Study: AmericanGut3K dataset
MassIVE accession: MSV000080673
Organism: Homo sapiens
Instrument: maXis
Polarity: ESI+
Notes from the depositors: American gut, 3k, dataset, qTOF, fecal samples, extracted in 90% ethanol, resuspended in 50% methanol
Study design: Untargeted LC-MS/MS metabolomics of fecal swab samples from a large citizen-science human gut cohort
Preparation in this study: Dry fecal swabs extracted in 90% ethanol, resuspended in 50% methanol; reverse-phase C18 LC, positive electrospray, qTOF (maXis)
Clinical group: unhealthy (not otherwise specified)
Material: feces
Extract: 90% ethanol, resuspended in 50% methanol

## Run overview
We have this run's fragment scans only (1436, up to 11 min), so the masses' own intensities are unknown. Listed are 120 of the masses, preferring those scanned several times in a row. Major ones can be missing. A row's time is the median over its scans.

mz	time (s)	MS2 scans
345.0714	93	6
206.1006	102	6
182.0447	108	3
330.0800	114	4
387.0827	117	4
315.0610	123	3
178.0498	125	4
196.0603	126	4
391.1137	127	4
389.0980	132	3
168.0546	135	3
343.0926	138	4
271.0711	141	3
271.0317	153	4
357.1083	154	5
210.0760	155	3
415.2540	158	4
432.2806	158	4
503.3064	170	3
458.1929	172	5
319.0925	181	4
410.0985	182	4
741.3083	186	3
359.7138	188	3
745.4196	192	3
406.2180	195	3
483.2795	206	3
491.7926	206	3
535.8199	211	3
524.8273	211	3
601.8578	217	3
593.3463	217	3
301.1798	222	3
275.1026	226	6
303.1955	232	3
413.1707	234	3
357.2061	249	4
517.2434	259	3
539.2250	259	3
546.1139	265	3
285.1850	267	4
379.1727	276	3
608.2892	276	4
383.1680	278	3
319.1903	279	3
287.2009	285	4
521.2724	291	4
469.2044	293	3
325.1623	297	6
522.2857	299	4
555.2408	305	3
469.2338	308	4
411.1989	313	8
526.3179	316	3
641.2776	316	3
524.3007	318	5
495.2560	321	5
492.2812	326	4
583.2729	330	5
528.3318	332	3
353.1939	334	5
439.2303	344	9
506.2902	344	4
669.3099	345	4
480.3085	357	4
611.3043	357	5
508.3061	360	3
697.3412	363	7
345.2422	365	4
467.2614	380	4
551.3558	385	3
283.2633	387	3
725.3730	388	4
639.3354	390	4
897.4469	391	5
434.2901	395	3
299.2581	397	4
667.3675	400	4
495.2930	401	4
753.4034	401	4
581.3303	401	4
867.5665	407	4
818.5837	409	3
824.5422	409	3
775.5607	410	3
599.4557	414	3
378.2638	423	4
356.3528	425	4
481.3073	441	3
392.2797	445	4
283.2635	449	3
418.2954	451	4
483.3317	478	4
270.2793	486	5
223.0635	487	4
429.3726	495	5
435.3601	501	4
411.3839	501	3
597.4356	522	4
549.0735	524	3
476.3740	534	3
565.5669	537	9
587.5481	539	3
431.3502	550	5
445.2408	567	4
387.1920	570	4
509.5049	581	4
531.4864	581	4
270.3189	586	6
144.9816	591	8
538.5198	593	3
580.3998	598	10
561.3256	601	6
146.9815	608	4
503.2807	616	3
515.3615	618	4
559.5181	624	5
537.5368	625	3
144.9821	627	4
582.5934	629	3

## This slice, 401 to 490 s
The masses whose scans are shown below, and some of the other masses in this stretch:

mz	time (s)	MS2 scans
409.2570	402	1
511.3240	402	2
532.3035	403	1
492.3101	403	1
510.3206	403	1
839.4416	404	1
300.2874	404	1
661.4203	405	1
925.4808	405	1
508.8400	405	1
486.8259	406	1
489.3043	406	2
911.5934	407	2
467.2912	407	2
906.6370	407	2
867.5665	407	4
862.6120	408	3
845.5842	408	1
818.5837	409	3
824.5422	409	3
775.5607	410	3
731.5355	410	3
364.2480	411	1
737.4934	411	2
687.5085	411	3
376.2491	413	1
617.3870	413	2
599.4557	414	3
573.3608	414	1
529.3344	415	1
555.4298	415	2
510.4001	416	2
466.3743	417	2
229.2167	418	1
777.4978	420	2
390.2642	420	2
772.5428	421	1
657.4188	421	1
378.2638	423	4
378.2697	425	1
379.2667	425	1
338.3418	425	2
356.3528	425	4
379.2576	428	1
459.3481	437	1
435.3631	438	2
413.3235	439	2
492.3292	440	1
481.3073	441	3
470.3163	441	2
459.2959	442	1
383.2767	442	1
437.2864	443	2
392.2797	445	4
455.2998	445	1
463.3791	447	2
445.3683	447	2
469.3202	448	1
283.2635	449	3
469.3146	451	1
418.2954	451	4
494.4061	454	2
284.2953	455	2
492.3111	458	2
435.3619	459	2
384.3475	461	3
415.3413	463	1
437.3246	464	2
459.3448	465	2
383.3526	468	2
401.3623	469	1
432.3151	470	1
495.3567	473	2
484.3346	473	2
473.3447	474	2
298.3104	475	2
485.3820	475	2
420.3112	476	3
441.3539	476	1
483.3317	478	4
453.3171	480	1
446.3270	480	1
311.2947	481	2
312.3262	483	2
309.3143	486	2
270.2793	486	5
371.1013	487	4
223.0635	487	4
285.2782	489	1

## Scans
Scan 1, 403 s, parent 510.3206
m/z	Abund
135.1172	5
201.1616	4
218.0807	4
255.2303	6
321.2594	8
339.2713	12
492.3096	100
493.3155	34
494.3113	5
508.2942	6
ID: Ion formula probably C31H44NO5+. Likely class: Steroids and steroid derivatives.
Peak formulas, by exact mass: m/z 135.1172 C10H15+ | m/z 218.0807 C12H12NO3+ | m/z 255.2303 C16H31O2+ | m/z 492.3096 C31H42NO4+

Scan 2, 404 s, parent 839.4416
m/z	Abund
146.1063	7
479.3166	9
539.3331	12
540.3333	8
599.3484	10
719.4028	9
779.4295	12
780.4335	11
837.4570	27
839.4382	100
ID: Ion formula probably C41H68NaO16+. This scan alone may not settle the call.

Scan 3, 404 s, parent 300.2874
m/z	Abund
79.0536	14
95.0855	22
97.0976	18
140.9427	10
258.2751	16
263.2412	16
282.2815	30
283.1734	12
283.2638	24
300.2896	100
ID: The ion is C18H38NO2+. This scan alone may not settle the call.

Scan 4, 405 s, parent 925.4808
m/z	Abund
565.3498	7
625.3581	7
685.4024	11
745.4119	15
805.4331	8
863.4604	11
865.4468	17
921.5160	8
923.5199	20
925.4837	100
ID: No formula scored well. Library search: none.

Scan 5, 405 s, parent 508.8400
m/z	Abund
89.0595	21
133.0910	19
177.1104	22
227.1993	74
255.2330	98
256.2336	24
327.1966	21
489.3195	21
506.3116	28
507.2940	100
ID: By mass alone: 89.0595 C4H9O2+. Often a marker: 89.0595 (polyethylene glycol unit); isomers are possible. No formula scored well. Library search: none.

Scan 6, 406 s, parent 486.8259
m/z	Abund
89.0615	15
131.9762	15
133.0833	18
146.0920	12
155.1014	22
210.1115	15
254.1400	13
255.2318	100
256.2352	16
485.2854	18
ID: No formula scored well. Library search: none.

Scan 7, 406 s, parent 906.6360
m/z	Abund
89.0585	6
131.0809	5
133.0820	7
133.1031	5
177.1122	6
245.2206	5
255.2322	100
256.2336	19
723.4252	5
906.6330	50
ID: [2M+NH4]+ of C31H40O2; best candidate, uncertain: Menaquinone-4, CC(C)=CCCC(C)=CCCC(C)=CCCC(C)=CCC1=C(C)C(=O)c2ccccc2C1=O. Another ion of the same compound would help confirm this.
Peak formulas, by exact mass: m/z 255.2322 C16H31O2+ | m/z 906.6330 C62H84NO4+ precursor

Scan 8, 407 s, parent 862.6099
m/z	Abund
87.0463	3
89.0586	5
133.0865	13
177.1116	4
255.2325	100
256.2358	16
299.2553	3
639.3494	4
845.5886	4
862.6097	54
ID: [M+NH4]+ of C42H84O16; probably CCCCCCCCCCCCCC(=O)OCCOCCOCCOCCOCCOCCOCCOCCOCCOCCOCCOCCOCCOCCO or a near isomer. Likely class: Fatty Acyls.
Peak formulas, by exact mass: m/z 89.0586 C4H9O2+ | m/z 133.0865 C6H13O3+ | m/z 255.2325 C16H31O2+ | m/z 862.6097 C42H88NO16+ precursor

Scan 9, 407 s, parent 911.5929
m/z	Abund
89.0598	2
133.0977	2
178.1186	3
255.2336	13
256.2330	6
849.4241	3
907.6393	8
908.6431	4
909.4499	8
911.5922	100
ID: Appears at about the same time as scan 7, and together they fit one molecule, C31H40O2, as [2M+NH4]+ there and [2M+Na]+ here. That would make the ion C62H80NaO4+.

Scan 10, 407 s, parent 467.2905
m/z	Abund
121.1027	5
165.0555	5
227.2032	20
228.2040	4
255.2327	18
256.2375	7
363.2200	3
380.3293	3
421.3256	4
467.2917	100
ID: Ion formula probably C31H40NaO2+. This scan alone may not settle the call.

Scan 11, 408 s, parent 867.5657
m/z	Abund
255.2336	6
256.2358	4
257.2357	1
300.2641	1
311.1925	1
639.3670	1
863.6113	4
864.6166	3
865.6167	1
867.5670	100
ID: Appears at about the same time as scan 8, and the two masses fit one molecule, C42H84O16, as [M+NH4]+ there and [M+Na]+ here. So this ion is probably C42H84NaO16+.

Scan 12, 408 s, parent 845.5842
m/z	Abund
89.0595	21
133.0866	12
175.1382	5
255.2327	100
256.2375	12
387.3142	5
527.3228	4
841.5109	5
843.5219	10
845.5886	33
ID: Elutes with scan 8, and together they fit one molecule, C42H84O16, as [M+NH4]+ there and [M+H]+ here. Tentatively CCCCCCCCCCCCCC(=O)OCCOCCOCCOCCOCCOCCOCCOCCOCCOCCOCCOCCOCCOCCO or a related isomer (C42H84O16, [M+H]+). This scan alone may not settle the call.
Peak formulas, by exact mass: m/z 89.0595 C4H9O2+ | m/z 133.0866 C6H13O3+ | m/z 255.2327 C16H31O2+ | m/z 845.5886 C42H85O16+ precursor

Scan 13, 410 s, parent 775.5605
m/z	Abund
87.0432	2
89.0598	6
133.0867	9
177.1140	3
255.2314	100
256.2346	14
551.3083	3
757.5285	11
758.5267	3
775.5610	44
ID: Ion formula probably C39H81O14+. What was isolated is the M+2 isotope of that ion.

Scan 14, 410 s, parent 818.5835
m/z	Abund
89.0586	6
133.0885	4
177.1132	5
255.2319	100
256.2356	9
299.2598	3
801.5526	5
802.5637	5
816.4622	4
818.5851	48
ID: [M+NH4]+ of C40H80O15; probably CCCCCCCCCCCCCC(=O)OCCOCCOCCOCCOCCOCCOCCOCCOCCOCCOCCOCCOCCO or a near isomer. Likely class: Fatty Acyls.
Peak formulas, by exact mass: m/z 89.0586 C4H9O2+ | m/z 255.2319 C16H31O2+ | m/z 801.5526 C40H81O15+ | m/z 818.5851 C40H84NO15+ precursor

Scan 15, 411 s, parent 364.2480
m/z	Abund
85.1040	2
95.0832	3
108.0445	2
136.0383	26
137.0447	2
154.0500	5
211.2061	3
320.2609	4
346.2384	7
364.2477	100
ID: C21H34NO4+; most likely C21H33NO4 as [M+H]+. No structure assigned. Likely class: Benzene and substituted derivatives.
Candidates for C21H33NO4 [M+H]+, with the chance of each: 15% 2-hydroxy-5-(tetradecanoylamino)benzoic acid, CCCCCCCCCCCCCC(=O)Nc1ccc(O)c(C(=O)O)c1 | 5% 2-hydroxy-4-(tetradecanoylamino)benzoic acid, CCCCCCCCCCCCCC(=O)Nc1ccc(C(=O)O)c(O)c1 | 80% none of these
Peak formulas, by exact mass: m/z 108.0445 C6H6NO+ | m/z 136.0383 C7H6NO2+ | m/z 154.0500 C7H8NO3+ | m/z 211.2061 C14H27O+ | m/z 346.2384 C21H32NO3+ | m/z 364.2477 C21H34NO4+ precursor

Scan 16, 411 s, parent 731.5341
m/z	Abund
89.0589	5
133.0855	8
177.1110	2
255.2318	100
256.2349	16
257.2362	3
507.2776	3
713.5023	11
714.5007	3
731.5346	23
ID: Ion formula probably C37H77O13+. What was isolated is the M+2 isotope of that ion.

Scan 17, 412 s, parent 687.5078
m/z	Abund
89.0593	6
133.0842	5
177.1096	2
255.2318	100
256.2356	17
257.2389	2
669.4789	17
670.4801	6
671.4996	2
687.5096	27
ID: Ion formula probably C35H73O12+. What was isolated is the M+2 isotope of that ion.

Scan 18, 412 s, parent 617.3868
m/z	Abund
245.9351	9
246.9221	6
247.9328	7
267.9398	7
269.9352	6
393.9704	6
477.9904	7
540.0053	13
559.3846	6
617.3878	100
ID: Ion formula probably C30H58NaO11+. This scan alone may not settle the call.

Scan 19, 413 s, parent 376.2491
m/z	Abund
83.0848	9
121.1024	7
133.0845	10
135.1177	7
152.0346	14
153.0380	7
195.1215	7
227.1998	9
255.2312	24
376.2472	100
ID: Ion formula probably C22H34NO4+.
Peak formulas, by exact mass: m/z 83.0848 C6H11+ | m/z 152.0346 C7H6NO3+ | m/z 227.1998 C14H27O2+ | m/z 255.2312 C16H31O2+ | m/z 376.2472 C22H34NO4+ precursor

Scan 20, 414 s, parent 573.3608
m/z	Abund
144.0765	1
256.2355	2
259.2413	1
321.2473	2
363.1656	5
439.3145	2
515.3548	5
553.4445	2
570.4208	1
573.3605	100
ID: The ion is C28H54NaO10+. This scan alone may not settle the call.

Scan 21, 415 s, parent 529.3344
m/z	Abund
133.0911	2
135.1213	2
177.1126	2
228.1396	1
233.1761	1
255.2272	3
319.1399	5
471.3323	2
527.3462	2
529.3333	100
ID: The ion is C26H50NaO9+. This scan alone may not settle the call.

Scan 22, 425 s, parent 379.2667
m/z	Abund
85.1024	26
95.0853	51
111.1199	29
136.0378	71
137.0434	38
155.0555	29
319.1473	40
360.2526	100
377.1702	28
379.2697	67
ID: The ion is C22H36NO4+. What was isolated is the M+1 isotope of that ion.

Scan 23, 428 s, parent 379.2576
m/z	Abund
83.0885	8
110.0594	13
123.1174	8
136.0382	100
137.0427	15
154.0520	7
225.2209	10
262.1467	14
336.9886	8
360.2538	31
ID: By mass alone: 123.1174 C9H15+. No formula scored well. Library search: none.

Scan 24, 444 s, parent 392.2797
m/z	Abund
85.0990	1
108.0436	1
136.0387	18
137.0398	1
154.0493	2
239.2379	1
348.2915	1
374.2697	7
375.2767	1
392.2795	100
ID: The ion is C23H38NO4+.
Peak formulas, by exact mass: m/z 108.0436 C6H6NO+ | m/z 136.0387 C7H6NO2+ | m/z 154.0493 C7H8NO3+ | m/z 239.2379 C16H31O+ | m/z 374.2697 C23H36NO3+ | m/z 392.2795 C23H38NO4+ precursor

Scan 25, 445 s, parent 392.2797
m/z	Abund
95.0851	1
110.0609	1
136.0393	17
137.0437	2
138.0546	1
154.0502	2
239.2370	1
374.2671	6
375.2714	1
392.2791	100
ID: The ion is C23H38NO4+. Likely class: Benzene and substituted derivatives.
Peak formulas, by exact mass: m/z 95.0851 C7H11+ | m/z 136.0393 C7H6NO2+ | m/z 138.0546 C7H8NO2+ | m/z 154.0502 C7H8NO3+ | m/z 239.2370 C16H31O+ | m/z 374.2671 C23H36NO3+ | m/z 392.2791 C23H38NO4+ precursor

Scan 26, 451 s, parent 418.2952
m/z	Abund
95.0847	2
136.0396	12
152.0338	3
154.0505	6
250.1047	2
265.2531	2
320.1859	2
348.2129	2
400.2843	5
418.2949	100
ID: The ion is C25H40NO4+. Likely class: Benzene and substituted derivatives.
Peak formulas, by exact mass: m/z 95.0847 C7H11+ | m/z 136.0396 C7H6NO2+ | m/z 152.0338 C7H6NO3+ | m/z 154.0505 C7H8NO3+ | m/z 265.2531 C18H33O+ | m/z 320.1859 C18H26NO4+ | m/z 400.2843 C25H38NO3+ | m/z 418.2949 C25H40NO4+ precursor

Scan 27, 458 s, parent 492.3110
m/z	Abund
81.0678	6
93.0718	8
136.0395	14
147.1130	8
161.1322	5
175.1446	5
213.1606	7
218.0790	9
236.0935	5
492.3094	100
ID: By mass alone: 161.1322 C12H17+. No formula scored well. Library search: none.

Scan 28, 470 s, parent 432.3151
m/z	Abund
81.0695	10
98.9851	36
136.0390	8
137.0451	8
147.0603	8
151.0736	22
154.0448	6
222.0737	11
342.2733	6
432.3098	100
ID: By mass alone: 81.0695 C6H9+. No formula scored well. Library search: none.

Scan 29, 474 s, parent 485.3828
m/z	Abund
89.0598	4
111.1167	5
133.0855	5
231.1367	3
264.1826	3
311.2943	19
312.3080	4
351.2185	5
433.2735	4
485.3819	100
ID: Ion formula probably C28H53O6+. This scan alone may not settle the call.

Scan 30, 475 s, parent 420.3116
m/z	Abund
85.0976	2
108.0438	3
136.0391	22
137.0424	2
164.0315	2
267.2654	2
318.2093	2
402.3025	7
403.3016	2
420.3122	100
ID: C25H42NO4+; most likely C25H41NO4 as [M+H]+. No structure assigned. Likely class: Benzene and substituted derivatives.
Candidates for C25H41NO4 [M+H]+, with the chance of each: 9% 2-hydroxy-5-(octadecanoylamino)benzoic acid, CCCCCCCCCCCCCCCCCC(=O)Nc1ccc(O)c(C(=O)O)c1 | 4% 2-hydroxy-4-(octadecanoylamino)benzoic acid, CCCCCCCCCCCCCCCCCC(=O)Nc1ccc(C(=O)O)c(O)c1 | 87% none of these
Peak formulas, by exact mass: m/z 108.0438 C6H6NO+ | m/z 136.0391 C7H6NO2+ | m/z 420.3122 C25H42NO4+ precursor

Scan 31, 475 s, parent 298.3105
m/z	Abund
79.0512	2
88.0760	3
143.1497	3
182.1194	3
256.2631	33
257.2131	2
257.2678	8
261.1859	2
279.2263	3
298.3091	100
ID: C19H40NO+; most likely C19H39NO as [M+H]+. No structure assigned. This scan alone may not settle the call.
Candidates for C19H39NO [M+H]+, with the chance of each: 42% Hexadecanoic acid propylamide, CCCCCCCCCCCCCCCC(=O)NCCC | 3% Palmitoylisopropylamide, CCCCCCCCCCCCCCCC(=O)NC(C)C | 55% none of these
Peak formulas, by exact mass: m/z 88.0760 C4H10NO+ | m/z 256.2631 C16H34NO+ | m/z 298.3091 C19H40NO+ precursor

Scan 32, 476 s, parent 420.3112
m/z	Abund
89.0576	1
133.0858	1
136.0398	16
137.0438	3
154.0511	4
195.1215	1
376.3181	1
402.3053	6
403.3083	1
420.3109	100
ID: C25H42NO4+; most likely C25H41NO4 as [M+H]+. No structure assigned. This scan alone may not settle the call.
Peak formulas, by exact mass: m/z 136.0398 C7H6NO2+ | m/z 376.3181 C24H42NO2+ | m/z 420.3109 C25H42NO4+ precursor

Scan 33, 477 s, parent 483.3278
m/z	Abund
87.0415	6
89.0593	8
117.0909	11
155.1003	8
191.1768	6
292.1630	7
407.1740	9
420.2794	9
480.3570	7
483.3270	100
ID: Ion formula probably C25H48NaO7+. Another ion of the same compound would help confirm this.

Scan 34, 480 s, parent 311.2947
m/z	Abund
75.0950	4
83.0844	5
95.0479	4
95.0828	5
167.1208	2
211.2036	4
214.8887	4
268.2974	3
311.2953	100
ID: C20H39O2+; most likely C20H38O2 as [M+H]+. No structure assigned.

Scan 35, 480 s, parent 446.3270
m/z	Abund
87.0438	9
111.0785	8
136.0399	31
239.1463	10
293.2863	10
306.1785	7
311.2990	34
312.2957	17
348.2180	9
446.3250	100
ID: Ion formula probably C27H44NO4+.

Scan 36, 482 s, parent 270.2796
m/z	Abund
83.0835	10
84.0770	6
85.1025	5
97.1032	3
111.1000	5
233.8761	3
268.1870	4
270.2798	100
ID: Ion formula probably C17H36NO+.

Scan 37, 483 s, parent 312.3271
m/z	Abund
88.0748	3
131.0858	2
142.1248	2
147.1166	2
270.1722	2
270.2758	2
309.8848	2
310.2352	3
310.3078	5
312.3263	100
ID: The ion is C20H42NO+. This scan alone may not settle the call.

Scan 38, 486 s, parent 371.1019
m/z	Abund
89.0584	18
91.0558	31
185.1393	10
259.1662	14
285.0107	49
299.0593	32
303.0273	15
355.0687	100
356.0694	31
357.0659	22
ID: Reads as siloxane background ion.

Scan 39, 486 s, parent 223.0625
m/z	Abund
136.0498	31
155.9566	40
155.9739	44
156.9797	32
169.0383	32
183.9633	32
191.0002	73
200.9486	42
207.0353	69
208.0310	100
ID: Reads as siloxane background ion. This scan alone may not settle the call.

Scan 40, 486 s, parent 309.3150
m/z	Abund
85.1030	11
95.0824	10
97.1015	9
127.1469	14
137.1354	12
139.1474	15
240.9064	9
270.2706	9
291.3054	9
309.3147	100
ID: Ion formula probably C21H41O+.

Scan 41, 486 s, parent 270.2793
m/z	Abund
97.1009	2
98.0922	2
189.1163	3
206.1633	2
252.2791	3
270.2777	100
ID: Ion formula probably C17H36NO+.

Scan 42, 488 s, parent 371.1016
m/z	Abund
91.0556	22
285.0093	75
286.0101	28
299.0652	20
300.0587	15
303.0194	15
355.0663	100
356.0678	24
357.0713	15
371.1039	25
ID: Reads as siloxane background ion.

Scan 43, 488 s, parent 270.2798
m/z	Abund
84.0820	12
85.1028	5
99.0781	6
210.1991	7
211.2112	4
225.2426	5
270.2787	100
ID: The ion is C17H36NO+. This scan alone may not settle the call.

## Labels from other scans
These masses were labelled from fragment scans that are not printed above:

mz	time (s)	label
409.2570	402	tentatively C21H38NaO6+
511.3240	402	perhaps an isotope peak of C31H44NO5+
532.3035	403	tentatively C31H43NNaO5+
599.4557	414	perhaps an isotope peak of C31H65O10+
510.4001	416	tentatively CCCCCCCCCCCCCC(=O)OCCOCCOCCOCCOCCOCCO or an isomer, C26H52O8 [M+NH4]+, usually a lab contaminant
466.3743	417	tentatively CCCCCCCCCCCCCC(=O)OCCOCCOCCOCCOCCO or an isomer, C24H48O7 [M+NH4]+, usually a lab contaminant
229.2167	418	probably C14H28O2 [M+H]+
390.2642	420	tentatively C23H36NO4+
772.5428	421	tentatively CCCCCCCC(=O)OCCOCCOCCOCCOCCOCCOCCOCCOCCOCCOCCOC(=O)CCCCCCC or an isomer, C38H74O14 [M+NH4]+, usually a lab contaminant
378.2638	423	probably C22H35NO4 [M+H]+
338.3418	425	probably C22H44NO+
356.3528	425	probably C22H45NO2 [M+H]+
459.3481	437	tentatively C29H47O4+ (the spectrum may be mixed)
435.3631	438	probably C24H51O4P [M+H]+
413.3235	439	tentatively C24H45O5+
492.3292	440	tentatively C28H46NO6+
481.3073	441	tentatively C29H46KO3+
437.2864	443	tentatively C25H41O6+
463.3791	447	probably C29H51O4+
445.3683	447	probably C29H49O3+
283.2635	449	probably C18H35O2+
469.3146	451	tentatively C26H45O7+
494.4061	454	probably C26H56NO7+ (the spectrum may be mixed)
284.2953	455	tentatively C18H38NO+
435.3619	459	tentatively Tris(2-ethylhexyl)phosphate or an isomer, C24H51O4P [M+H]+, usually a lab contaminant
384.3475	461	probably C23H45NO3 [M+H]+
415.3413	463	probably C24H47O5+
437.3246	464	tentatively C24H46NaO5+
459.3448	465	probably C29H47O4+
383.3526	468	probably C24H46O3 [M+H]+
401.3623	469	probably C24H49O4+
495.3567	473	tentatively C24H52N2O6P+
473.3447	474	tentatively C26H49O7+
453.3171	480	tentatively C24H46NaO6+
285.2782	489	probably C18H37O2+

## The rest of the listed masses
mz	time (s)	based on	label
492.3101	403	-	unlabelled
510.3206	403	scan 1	tentatively C31H44NO5+
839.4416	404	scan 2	tentatively C41H68NaO16+
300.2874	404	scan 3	probably C18H38NO2+
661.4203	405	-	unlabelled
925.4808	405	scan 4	unlabelled
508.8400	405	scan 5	unlabelled
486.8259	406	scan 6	unlabelled
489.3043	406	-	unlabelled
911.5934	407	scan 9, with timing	probably [2M+Na]+ of the molecule that gives 906.6370 (tentatively Menaquinone-4)
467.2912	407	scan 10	tentatively C31H40NaO2+
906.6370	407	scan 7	tentatively Menaquinone-4, C31H40O2 [2M+NH4]+
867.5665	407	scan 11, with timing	probably [M+Na]+ of the molecule that gives 862.6120 (C42H84O16), usually a lab contaminant
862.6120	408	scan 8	likely CCCCCCCCCCCCCC(=O)OCCOCCOCCOCCOCCOCCOCCOCCOCCOCCOCCOCCOCCOCCO or an isomer, C42H84O16 [M+NH4]+, usually a lab contaminant
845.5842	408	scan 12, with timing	probably [M+H]+ of the molecule that gives 862.6120 (C42H84O16), usually a lab contaminant
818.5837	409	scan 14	likely CCCCCCCCCCCCCC(=O)OCCOCCOCCOCCOCCOCCOCCOCCOCCOCCOCCOCCOCCO or an isomer, C40H80O15 [M+NH4]+, usually a lab contaminant
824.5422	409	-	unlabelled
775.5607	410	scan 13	perhaps an isotope peak of C39H81O14+
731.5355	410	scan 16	perhaps an isotope peak of C37H77O13+
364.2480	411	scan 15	probably C21H33NO4 [M+H]+
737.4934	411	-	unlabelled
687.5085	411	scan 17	perhaps an isotope peak of C35H73O12+
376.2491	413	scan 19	tentatively C22H34NO4+
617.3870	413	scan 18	tentatively C30H58NaO11+
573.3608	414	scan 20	probably C28H54NaO10+
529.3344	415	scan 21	probably C26H50NaO9+
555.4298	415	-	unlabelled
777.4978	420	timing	probably [M+Na]+ of the molecule that gives 772.5428 (C38H74O14), usually a lab contaminant
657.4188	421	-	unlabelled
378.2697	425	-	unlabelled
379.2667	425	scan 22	perhaps an isotope peak of C22H36NO4+
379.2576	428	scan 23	unlabelled
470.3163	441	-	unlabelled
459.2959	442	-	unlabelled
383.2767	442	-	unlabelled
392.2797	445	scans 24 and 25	C23H38NO4+
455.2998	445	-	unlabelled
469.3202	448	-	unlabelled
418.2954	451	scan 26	C25H40NO4+
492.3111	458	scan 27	unlabelled
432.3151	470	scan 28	unlabelled
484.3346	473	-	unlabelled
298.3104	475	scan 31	probably C19H39NO [M+H]+
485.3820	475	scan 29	tentatively C28H53O6+
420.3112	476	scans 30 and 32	probably C25H41NO4 [M+H]+
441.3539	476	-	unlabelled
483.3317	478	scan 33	tentatively C25H48NaO7+
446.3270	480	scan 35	tentatively C27H44NO4+
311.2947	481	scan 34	probably C20H38O2 [M+H]+
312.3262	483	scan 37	probably C20H42NO+
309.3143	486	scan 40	tentatively C21H41O+
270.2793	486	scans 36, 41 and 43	tentatively C17H36NO+
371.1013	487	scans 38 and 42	probably a siloxane background ion
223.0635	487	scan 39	probably a siloxane background ion

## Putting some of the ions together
- At 407 s, 2 masses probably come from one molecule, tentatively Menaquinone-4 (C31H40O2): 906.6370 [2M+NH4]+ and 911.5934 [2M+Na]+.
- At 408 s, 3 masses probably come from one molecule, likely CCCCCCCCCCCCCC(=O)OCCOCCOCCOCCOCCOCCOCCOCCOCCOCCOCCOCCOCCOCCO or an isomer (C42H84O16), usually a lab contaminant: 862.6120 [M+NH4]+, 845.5842 [M+H]+ and 867.5665 [M+Na]+.
- At 421 s, 2 masses probably come from one molecule, tentatively CCCCCCCC(=O)OCCOCCOCCOCCOCCOCCOCCOCCOCCOCCOCCOC(=O)CCCCCCC or an isomer (C38H74O14), usually a lab contaminant: 772.5428 [M+NH4]+ and 777.4978 [M+Na]+.